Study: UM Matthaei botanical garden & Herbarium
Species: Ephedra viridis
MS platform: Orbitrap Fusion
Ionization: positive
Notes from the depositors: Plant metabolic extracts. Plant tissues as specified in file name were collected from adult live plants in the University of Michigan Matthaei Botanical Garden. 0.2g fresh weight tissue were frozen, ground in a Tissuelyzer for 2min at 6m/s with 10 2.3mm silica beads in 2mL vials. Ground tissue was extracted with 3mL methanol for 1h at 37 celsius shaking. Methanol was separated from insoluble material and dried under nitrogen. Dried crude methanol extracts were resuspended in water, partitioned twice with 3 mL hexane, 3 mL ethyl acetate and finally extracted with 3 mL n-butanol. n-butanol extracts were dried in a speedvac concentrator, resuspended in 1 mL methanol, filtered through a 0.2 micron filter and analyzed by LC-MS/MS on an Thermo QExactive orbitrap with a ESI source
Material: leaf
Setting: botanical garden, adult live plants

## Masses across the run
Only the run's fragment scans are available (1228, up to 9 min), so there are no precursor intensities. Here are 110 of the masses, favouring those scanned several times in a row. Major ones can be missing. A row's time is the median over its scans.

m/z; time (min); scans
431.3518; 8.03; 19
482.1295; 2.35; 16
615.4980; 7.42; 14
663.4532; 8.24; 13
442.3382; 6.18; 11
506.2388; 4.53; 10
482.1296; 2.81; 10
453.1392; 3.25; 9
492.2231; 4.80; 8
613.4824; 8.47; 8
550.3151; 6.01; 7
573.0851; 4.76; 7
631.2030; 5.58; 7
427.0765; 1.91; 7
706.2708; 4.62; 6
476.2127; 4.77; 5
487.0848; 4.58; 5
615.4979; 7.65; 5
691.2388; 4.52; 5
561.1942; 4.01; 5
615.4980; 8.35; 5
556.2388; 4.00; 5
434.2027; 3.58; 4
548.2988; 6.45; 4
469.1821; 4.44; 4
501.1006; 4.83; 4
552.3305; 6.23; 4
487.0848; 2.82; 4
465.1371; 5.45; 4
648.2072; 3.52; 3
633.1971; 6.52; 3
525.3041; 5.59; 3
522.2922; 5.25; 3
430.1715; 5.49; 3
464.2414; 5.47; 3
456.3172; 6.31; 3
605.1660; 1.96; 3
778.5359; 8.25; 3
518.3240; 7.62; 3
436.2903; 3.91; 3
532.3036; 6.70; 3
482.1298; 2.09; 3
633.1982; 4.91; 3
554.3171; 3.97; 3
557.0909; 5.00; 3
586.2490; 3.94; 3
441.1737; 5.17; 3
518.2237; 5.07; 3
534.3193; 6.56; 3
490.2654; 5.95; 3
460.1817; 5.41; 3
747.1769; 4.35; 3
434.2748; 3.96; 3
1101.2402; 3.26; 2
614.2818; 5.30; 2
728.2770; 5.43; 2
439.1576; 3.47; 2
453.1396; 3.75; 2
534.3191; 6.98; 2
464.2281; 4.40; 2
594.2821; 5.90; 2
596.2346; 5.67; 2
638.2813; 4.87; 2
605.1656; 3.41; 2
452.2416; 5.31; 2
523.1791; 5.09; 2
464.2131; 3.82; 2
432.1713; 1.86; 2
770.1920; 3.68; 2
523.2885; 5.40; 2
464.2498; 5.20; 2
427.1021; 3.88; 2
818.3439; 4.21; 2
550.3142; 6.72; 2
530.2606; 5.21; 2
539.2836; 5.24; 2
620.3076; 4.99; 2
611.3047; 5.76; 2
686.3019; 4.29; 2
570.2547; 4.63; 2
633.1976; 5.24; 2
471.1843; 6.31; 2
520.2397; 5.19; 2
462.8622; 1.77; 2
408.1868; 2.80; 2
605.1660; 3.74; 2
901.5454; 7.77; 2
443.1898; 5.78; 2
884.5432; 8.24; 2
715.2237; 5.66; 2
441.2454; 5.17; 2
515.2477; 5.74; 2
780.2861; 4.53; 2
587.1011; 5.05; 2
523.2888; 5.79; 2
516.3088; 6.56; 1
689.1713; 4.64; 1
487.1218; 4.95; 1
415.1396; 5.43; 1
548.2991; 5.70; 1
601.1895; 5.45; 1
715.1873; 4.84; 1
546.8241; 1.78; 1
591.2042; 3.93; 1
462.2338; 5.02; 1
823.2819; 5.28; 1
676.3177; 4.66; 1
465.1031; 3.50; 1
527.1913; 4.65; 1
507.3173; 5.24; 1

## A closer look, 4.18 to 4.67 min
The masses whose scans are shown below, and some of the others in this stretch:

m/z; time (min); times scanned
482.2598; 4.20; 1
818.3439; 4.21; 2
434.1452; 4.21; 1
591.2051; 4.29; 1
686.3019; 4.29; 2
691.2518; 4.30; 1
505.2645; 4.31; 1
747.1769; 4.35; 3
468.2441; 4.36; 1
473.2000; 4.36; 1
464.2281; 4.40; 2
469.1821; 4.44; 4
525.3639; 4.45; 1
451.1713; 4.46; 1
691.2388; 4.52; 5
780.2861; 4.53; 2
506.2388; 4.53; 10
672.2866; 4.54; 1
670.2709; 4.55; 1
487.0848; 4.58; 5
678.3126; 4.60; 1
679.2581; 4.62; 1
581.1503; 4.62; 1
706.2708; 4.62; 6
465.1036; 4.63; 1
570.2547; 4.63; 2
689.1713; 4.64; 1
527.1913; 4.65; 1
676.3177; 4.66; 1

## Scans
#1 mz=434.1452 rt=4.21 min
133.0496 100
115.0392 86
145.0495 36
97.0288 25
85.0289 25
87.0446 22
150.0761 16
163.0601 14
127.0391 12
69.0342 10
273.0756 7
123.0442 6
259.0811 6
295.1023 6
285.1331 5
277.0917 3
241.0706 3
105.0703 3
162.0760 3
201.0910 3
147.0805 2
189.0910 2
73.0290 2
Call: Tentative composition C21H24NO9+. Estimated probability 0.68.
Peaks: 69.0342: C4H5O+; 85.0289: C4H5O2+; 87.0446: C4H7O2+; 97.0288: C5H5O2+; 115.0392: C5H7O3+; 123.0442: C7H7O2+; 127.0391: C6H7O3+; 133.0496: C5H9O4+; 145.0495: C6H9O4+; 150.0761: C5H12NO4+; 163.0601: C6H11O5+; 259.0811: C11H15O7+; 273.0756: C15H13O5+; 295.1023: C11H19O9+

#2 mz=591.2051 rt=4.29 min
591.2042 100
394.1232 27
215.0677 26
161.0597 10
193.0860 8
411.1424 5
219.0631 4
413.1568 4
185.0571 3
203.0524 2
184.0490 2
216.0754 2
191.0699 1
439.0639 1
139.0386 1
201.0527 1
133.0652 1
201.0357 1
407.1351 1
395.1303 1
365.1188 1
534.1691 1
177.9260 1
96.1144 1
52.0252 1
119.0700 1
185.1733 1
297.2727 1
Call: Tentatively COc1cc(C(O)C(CO)Oc2c(OC)cc(C=CCOC3OC(CO)C(O)C(O)C3O)cc2OC)ccc1O or a related isomer (C27H36O13, [M+Na]+). Estimated probability 0.52.
Ranked candidates for C27H36O13 [M+Na]+: COc1cc(C(O)C(CO)Oc2c(OC)cc(C=CCOC3OC(CO)C(O)C(O)C3O)cc2OC)ccc1O, p=32%; other, p=68%
Peaks: 133.0652: C9H9O+; 139.0386: C7H7O3+; 161.0597: C10H9O2+; 185.0571: C10H10NaO2+; 191.0699: C11H11O3+; 193.0860: C11H13O3+; 201.0527: C10H10NaO3+; 203.0524: C6H12NaO6+; 215.0677: C11H12NaO3+; 219.0631: C10H12NaO4+; 394.1232: C17H23NaO9+•; 411.1424: C21H24NaO7+; 413.1568: C21H26NaO7+; 591.2042: precursor

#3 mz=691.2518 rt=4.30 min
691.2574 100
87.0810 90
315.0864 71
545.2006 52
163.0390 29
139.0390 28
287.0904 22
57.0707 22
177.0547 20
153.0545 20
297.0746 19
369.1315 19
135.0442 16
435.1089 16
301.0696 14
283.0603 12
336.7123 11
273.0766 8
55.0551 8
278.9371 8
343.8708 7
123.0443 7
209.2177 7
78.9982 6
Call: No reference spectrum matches. Formula candidates: C34H44O13P+ 0.11. Low-mass fragments fit 123.0443 C7H7O2+, 87.0810 C5H11O+, 57.0707 C4H9+, 55.0551 C4H7+.

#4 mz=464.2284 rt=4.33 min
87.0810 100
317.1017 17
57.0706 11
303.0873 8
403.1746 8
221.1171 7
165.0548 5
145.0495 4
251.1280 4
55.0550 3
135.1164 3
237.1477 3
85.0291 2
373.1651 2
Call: Tentative composition C24H34NO8+. Estimated probability 0.78.
Peaks: 57.0706: C4H9+; 87.0810: C5H11O+; 145.0495: C6H9O4+; 165.0548: C9H9O3+; 221.1171: C13H17O3+; 303.0873: C16H15O6+; 317.1017: C17H17O6+; 403.1746: C22H27O7+ (loss of C2H7NO)

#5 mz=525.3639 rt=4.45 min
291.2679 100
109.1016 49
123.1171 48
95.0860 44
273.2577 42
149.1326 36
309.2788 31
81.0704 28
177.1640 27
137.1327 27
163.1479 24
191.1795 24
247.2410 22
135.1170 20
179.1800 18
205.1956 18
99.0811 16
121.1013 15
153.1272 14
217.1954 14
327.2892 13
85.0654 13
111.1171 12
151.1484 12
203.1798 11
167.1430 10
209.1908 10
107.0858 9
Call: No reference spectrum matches. Formula candidates: C27H49N4O6+ 0.10. Low-mass fragments fit 163.1479 C12H19+, 151.1484 C11H19+, 149.1326 C11H17+, 137.1327 C10H17+, 135.1170 C10H15+, 123.1171 C9H15+, 121.1013 C9H13+, 111.1171 C8H15+, 109.1016 C8H13+, 107.0858 C8H11+, 99.0811 C6H11O+, 95.0860 C7H11+, 85.0654 C5H9O+, 81.0704 C6H9+.

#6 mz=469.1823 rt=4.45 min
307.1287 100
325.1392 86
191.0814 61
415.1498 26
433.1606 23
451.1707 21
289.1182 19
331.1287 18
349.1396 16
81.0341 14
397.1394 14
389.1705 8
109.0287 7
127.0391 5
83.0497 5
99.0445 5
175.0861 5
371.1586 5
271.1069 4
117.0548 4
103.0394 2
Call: Tentative composition C21H29N2O10+. Estimated probability 0.85.
Peaks: 81.0341: C5H5O+; 83.0497: C5H7O+; 99.0445: C5H7O2+; 109.0287: C6H5O2+; 127.0391: C6H7O3+; 175.0861: C10H11N2O+; 191.0814: C10H11N2O2+; 289.1182: C15H17N2O4+; 307.1287: C15H19N2O5+; 325.1392: C15H21N2O6+; 331.1287: C17H19N2O5+; 349.1396: C17H21N2O6+; 389.1705: C20H25N2O6+ (loss of CH4O4); 397.1394: C21H21N2O6+; 415.1498: C21H23N2O7+ (loss of 3 H2O); 433.1606: C21H25N2O8+ (loss of 2 H2O); 451.1707: C21H27N2O9+ (loss of H2O)

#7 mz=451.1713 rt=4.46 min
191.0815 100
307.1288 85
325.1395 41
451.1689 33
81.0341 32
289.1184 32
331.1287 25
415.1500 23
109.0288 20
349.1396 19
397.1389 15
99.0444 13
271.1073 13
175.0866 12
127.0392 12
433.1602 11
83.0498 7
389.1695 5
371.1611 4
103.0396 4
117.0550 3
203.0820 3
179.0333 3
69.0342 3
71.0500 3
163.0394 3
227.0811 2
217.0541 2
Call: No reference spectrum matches. Formula candidates: C21H27N2O9+ 0.68. If right, neutral C21H26N2O9, [M+H]+. Under C21H27N2O9+: assigned ions: 433.1602 C21H25N2O8+, 415.1500 C21H23N2O7+, 397.1389 C21H21N2O6+, 389.1695 C20H25N2O6+, 371.1611 C20H23N2O5+, 349.1396 C17H21N2O6+, 331.1287 C17H19N2O5+, 325.1395 C15H21N2O6+, 307.1288 C15H19N2O5+, 289.1184 C15H17N2O4+, 271.1073 C15H15N2O3+, 191.0815 C10H11N2O2+, 175.0866 C10H11N2O+, 127.0392 C6H7O3+, 109.0288 C6H5O2+, 99.0444 C5H7O2+, 83.0498 C5H7O+, 81.0341 C5H5O+. Losses from the precursor: 2 H2O to 415.1500, 3 H2O to 397.1389, C6H10O5 to 289.1184, C6H12O6 to 271.1073.

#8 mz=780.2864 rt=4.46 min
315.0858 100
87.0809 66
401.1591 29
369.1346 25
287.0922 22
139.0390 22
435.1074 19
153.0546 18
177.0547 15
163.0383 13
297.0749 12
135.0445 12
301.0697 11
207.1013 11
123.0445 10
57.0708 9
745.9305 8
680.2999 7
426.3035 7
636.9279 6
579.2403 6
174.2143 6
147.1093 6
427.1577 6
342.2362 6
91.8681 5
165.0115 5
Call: Tentative composition C40H46NO15+. Estimated probability 0.61.
Peaks: 57.0708: C4H9+; 87.0809: C5H11O+; 123.0445: C7H7O2+; 135.0445: C8H7O2+; 139.0390: C7H7O3+; 153.0546: C8H9O3+; 163.0383: C9H7O3+; 177.0547: C10H9O3+; 207.1013: C12H15O3+; 287.0922: C16H15O5+; 297.0749: C17H13O5+; 301.0697: C16H13O6+; 315.0858: C17H15O6+; 369.1346: C21H21O6+; 401.1591: C22H25O7+; 435.1074: C24H19O8+; 579.2403: C36H35O7+

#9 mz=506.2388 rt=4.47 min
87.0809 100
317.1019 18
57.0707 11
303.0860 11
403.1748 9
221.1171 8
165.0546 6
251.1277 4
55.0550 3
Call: Tentative composition C26H36NO9+. Estimated probability 0.83.
Peaks: 57.0707: C4H9+; 87.0809: C5H11O+; 165.0546: C9H9O3+; 221.1171: C13H17O3+; 303.0860: C16H15O6+; 317.1019: C17H17O6+; 403.1748: C22H27O7+

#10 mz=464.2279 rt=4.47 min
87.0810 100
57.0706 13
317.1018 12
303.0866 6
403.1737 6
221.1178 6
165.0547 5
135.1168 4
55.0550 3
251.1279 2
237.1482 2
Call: Ion C24H34NO8+, likely [M+NH4]+ of C24H30O8; structure open. Estimated probability 0.71.
Peaks: 57.0706: C4H9+; 87.0810: C5H11O+; 135.1168: C10H15+; 165.0547: C9H9O3+; 221.1178: C13H17O3+; 303.0866: C16H15O6+; 317.1018: C17H17O6+; 403.1737: C22H27O7+ (loss of C2H7NO)

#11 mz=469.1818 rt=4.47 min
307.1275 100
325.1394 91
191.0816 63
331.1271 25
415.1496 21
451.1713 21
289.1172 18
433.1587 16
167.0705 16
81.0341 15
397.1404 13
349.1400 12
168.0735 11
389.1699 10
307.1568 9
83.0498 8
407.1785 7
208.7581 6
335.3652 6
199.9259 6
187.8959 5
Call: Appears at about the same time as scan 10, and the two masses fit one molecule, C24H30O8, as [M+NH4]+ there and [M+Na]+ here. From this scan alone: Tentative composition C21H29N2O10+. Estimated probability 0.85.
Peaks: 81.0341: C5H5O+; 83.0498: C5H7O+; 167.0705: C9H11O3+; 191.0816: C10H11N2O2+; 289.1172: C15H17N2O4+; 307.1275: C15H19N2O5+; 325.1394: C15H21N2O6+; 331.1271: C14H21NO8+•; 349.1400: C17H21N2O6+; 389.1699: C20H25N2O6+ (loss of CH4O4); 397.1404: C21H21N2O6+; 415.1496: C21H23N2O7+ (loss of 3 H2O); 433.1587: C21H25N2O8+ (loss of 2 H2O); 451.1713: C21H27N2O9+ (loss of H2O)

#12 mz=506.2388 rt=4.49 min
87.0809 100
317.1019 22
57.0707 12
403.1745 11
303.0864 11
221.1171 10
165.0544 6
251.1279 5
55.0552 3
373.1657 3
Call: Tentative composition C26H36NO9+. Estimated probability 0.83.
Peaks: 57.0707: C4H9+; 87.0809: C5H11O+; 165.0544: C9H9O3+; 221.1171: C13H17O3+; 251.1279: C14H19O4+; 303.0864: C16H15O6+; 317.1019: C17H17O6+; 403.1745: C22H27O7+

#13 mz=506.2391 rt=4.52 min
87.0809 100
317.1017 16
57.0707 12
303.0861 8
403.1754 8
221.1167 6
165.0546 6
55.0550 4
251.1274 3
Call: Tentative composition C26H36NO9+. Estimated probability 0.83.
Peaks: 57.0707: C4H9+; 87.0809: C5H11O+; 165.0546: C9H9O3+; 221.1167: C13H17O3+; 303.0861: C16H15O6+; 317.1017: C17H17O6+; 403.1754: C22H27O7+

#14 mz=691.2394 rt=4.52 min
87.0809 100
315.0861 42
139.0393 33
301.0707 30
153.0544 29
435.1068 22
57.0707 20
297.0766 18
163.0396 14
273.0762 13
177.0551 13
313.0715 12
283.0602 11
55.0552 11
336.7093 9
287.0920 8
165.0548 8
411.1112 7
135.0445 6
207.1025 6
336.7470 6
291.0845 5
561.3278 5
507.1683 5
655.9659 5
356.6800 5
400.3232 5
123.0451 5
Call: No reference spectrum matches. Formula candidates: C37H39O13+ 0.56. If right, neutral C37H38O13, [M+H]+. Under C37H39O13+: fragments: 507.1683 C28H27O9+, 435.1068 C24H19O8+, 315.0861 C17H15O6+, 313.0715 C17H13O6+, 301.0707 C16H13O6+, 297.0766 C17H13O5+, 287.0920 C16H15O5+, 283.0602 C16H11O5+, 273.0762 C15H13O5+, 207.1025 C12H15O3+, 177.0551 C10H9O3+, 165.0548 C9H9O3+, 163.0396 C9H7O3+, 153.0544 C8H9O3+, 139.0393 C7H7O3+, 135.0445 C8H7O2+, 123.0451 C7H7O2+, 87.0809 C5H11O+, 57.0707 C4H9+, 55.0552 C4H7+.

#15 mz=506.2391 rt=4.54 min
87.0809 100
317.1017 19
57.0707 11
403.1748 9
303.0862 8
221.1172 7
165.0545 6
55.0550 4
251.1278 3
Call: Tentative composition C26H36NO9+. Estimated probability 0.83.
Peaks: 57.0707: C4H9+; 87.0809: C5H11O+; 165.0545: C9H9O3+; 221.1172: C13H17O3+; 303.0862: C16H15O6+; 317.1017: C17H17O6+; 403.1748: C22H27O7+

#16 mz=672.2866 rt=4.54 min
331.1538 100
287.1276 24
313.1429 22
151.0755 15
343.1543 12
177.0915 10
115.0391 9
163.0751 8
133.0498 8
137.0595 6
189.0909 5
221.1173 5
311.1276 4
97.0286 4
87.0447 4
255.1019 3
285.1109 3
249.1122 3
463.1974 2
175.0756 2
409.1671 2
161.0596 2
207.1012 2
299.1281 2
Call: Tentatively COc1cc(C2Oc3c(OC)cc(CCCO)cc3C2COC2OC(COC3OCC(O)(CO)C3O)C(O)C(O)C2O)ccc1O or a related isomer (C31H42O15, [M+NH4]+). Estimated probability 0.52.
Ranked candidates for C31H42O15 [M+NH4]+: COc1cc(C2Oc3c(OC)cc(CCCO)cc3C2COC2OC(COC3OCC(O)(CO)C3O)C(O)C(O)C2O)ccc1O, p=14%; COc1cc(C2Oc3c(OC)cc(CCCO)cc3C2CO)ccc1OC1OC(COC2OCC(O)(CO)C2O)C(O)C(O)C1O, p=4%; other, p=82%
Peaks: 97.0286: C5H5O2+; 115.0391: C5H7O3+; 133.0498: C5H9O4+; 137.0595: C8H9O2+; 151.0755: C9H11O2+; 163.0751: C10H11O2+; 177.0915: C11H13O2+; 189.0909: C12H13O2+; 221.1173: C13H17O3+; 287.1276: C17H19O4+; 311.1276: C19H19O4+; 313.1429: C19H21O4+; 331.1538: C19H23O5+; 343.1543: C20H23O5+

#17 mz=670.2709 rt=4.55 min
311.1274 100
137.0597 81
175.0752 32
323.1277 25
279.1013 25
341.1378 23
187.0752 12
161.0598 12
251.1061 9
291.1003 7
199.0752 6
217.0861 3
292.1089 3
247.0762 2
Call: Tentatively COc1cc(C2Oc3c(OC)cc(C=CCOC4OC(CO)C(O)C(O)C4OC4OCC(O)(CO)C4O)cc3C2CO)ccc1O or a related isomer (C31H40O15, [M+NH4]+). Estimated probability 0.52.
Peaks: 137.0597: C8H9O2+; 161.0598: C10H9O2+; 175.0752: C11H11O2+; 187.0752: C12H11O2+; 199.0752: C13H11O2+; 251.1061: C17H15O2+; 279.1013: C18H15O3+; 291.1003: C19H15O3+; 311.1274: C19H19O4+; 323.1277: C20H19O4+; 341.1378: C20H21O5+

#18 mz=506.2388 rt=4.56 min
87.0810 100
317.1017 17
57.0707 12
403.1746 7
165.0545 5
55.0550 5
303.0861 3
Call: Tentative composition C26H36NO9+. Estimated probability 0.83.
Peaks: 55.0550: C4H7+; 57.0707: C4H9+; 87.0810: C5H11O+; 165.0545: C9H9O3+; 317.1017: C17H17O6+; 403.1746: C22H27O7+

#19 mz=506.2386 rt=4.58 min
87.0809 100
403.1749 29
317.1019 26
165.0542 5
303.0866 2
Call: Tentative composition C26H36NO9+. Estimated probability 0.83.
Peaks: 87.0809: C5H11O+; 165.0542: C9H9O3+; 317.1019: C17H17O6+; 403.1749: C22H27O7+

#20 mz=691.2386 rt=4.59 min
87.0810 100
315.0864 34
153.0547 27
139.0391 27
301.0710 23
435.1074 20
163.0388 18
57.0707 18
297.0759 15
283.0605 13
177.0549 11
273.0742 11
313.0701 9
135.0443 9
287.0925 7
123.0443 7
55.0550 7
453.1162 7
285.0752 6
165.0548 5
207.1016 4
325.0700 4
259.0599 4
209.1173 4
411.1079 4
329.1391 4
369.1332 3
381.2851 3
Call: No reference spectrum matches. Formula candidates: C37H39O13+ 0.57. If right, neutral C37H38O13, [M+H]+. Under C37H39O13+: peaks explained: 453.1162 C24H21O9+, 435.1074 C24H19O8+, 325.0700 C18H13O6+, 315.0864 C17H15O6+, 313.0701 C17H13O6+, 301.0710 C16H13O6+, 297.0759 C17H13O5+, 287.0925 C16H15O5+, 285.0752 C16H13O5+, 283.0605 C16H11O5+, 259.0599 C14H11O5+, 207.1016 C12H15O3+, 177.0549 C10H9O3+, 165.0548 C9H9O3+, 163.0388 C9H7O3+, 153.0547 C8H9O3+, 139.0391 C7H7O3+, 135.0443 C8H7O2+, 123.0443 C7H7O2+, 87.0810 C5H11O+, 57.0707 C4H9+, 55.0550 C4H7+.

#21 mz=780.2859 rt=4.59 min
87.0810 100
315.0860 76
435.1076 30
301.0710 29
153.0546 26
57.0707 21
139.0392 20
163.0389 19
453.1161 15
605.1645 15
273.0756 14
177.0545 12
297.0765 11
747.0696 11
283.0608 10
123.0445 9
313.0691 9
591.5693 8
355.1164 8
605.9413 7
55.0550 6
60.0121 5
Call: Tentative composition C40H46NO15+. Estimated probability 0.70.
Peaks: 55.0550: C4H7+; 57.0707: C4H9+; 87.0810: C5H11O+; 123.0445: C7H7O2+; 139.0392: C7H7O3+; 153.0546: C8H9O3+; 163.0389: C9H7O3+; 177.0545: C10H9O3+; 273.0756: C15H13O5+; 283.0608: C16H11O5+; 297.0765: C17H13O5+; 301.0710: C16H13O6+; 315.0860: C17H15O6+; 355.1164: C20H19O6+; 435.1076: C24H19O8+; 453.1161: C24H21O9+; 605.1645: C32H29O12+

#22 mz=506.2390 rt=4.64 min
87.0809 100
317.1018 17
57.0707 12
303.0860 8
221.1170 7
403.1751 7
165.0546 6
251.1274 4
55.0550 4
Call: Tentative composition C26H36NO9+. Estimated probability 0.83.
Peaks: 57.0707: C4H9+; 87.0809: C5H11O+; 165.0546: C9H9O3+; 221.1170: C13H17O3+; 303.0860: C16H15O6+; 317.1018: C17H17O6+; 403.1751: C22H27O7+

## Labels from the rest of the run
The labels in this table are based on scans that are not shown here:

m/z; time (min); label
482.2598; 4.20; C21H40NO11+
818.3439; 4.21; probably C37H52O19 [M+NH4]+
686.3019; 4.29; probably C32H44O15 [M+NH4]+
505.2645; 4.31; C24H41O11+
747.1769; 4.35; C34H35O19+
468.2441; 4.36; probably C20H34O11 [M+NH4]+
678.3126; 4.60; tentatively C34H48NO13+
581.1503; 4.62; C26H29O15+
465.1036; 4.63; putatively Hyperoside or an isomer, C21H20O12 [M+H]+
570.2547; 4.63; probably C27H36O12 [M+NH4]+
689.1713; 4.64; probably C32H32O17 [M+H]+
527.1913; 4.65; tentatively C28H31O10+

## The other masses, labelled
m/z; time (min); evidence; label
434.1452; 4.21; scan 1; tentatively C21H24NO9+
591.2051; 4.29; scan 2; tentatively COc1cc(C(O)C(CO)Oc2c(OC)cc(C=CCOC3OC(CO)C(O)C(O)C3O)cc2OC)ccc1O or an isomer, C27H36O13 [M+Na]+
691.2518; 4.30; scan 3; not assigned
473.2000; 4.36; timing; probably [M+Na]+ of the molecule that gives 468.2441 (C20H34O11)
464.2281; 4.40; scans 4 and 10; probably C24H30O8 [M+NH4]+
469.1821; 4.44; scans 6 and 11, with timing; tentatively C21H29N2O10+, though it may just be [M+Na]+ of the molecule that gives 464.2281 (C24H30O8)
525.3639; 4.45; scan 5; not assigned
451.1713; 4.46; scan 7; not assigned
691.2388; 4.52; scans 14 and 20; not assigned
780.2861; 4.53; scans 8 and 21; tentatively C40H46NO15+
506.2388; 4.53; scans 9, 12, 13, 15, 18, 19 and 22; tentatively C26H36NO9+
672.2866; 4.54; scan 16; tentatively COc1cc(C2Oc3c(OC)cc(CCCO)cc3C2COC2OC(COC3OCC(O)(CO)C3O)C(O)C(O)C2O)ccc1O or an isomer, C31H42O15 [M+NH4]+
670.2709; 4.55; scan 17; tentatively COc1cc(C2Oc3c(OC)cc(C=CCOC4OC(CO)C(O)C(O)C4OC4OCC(O)(CO)C4O)cc3C2CO)ccc1O or an isomer, C31H40O15 [M+NH4]+
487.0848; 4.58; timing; probably [M+Na]+ of the molecule that gives 465.1036 (putatively Hyperoside or an isomer)
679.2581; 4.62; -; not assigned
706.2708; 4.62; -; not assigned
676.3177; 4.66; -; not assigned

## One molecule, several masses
- At 4.36 min, 2 masses probably come from one molecule, C20H34O11: 468.2441 [M+NH4]+ and 473.2000 [M+Na]+.
- At 4.63 min, 2 masses probably come from one molecule, putatively Hyperoside or an isomer (C21H20O12): 465.1036 [M+H]+ and 487.0848 [M+Na]+.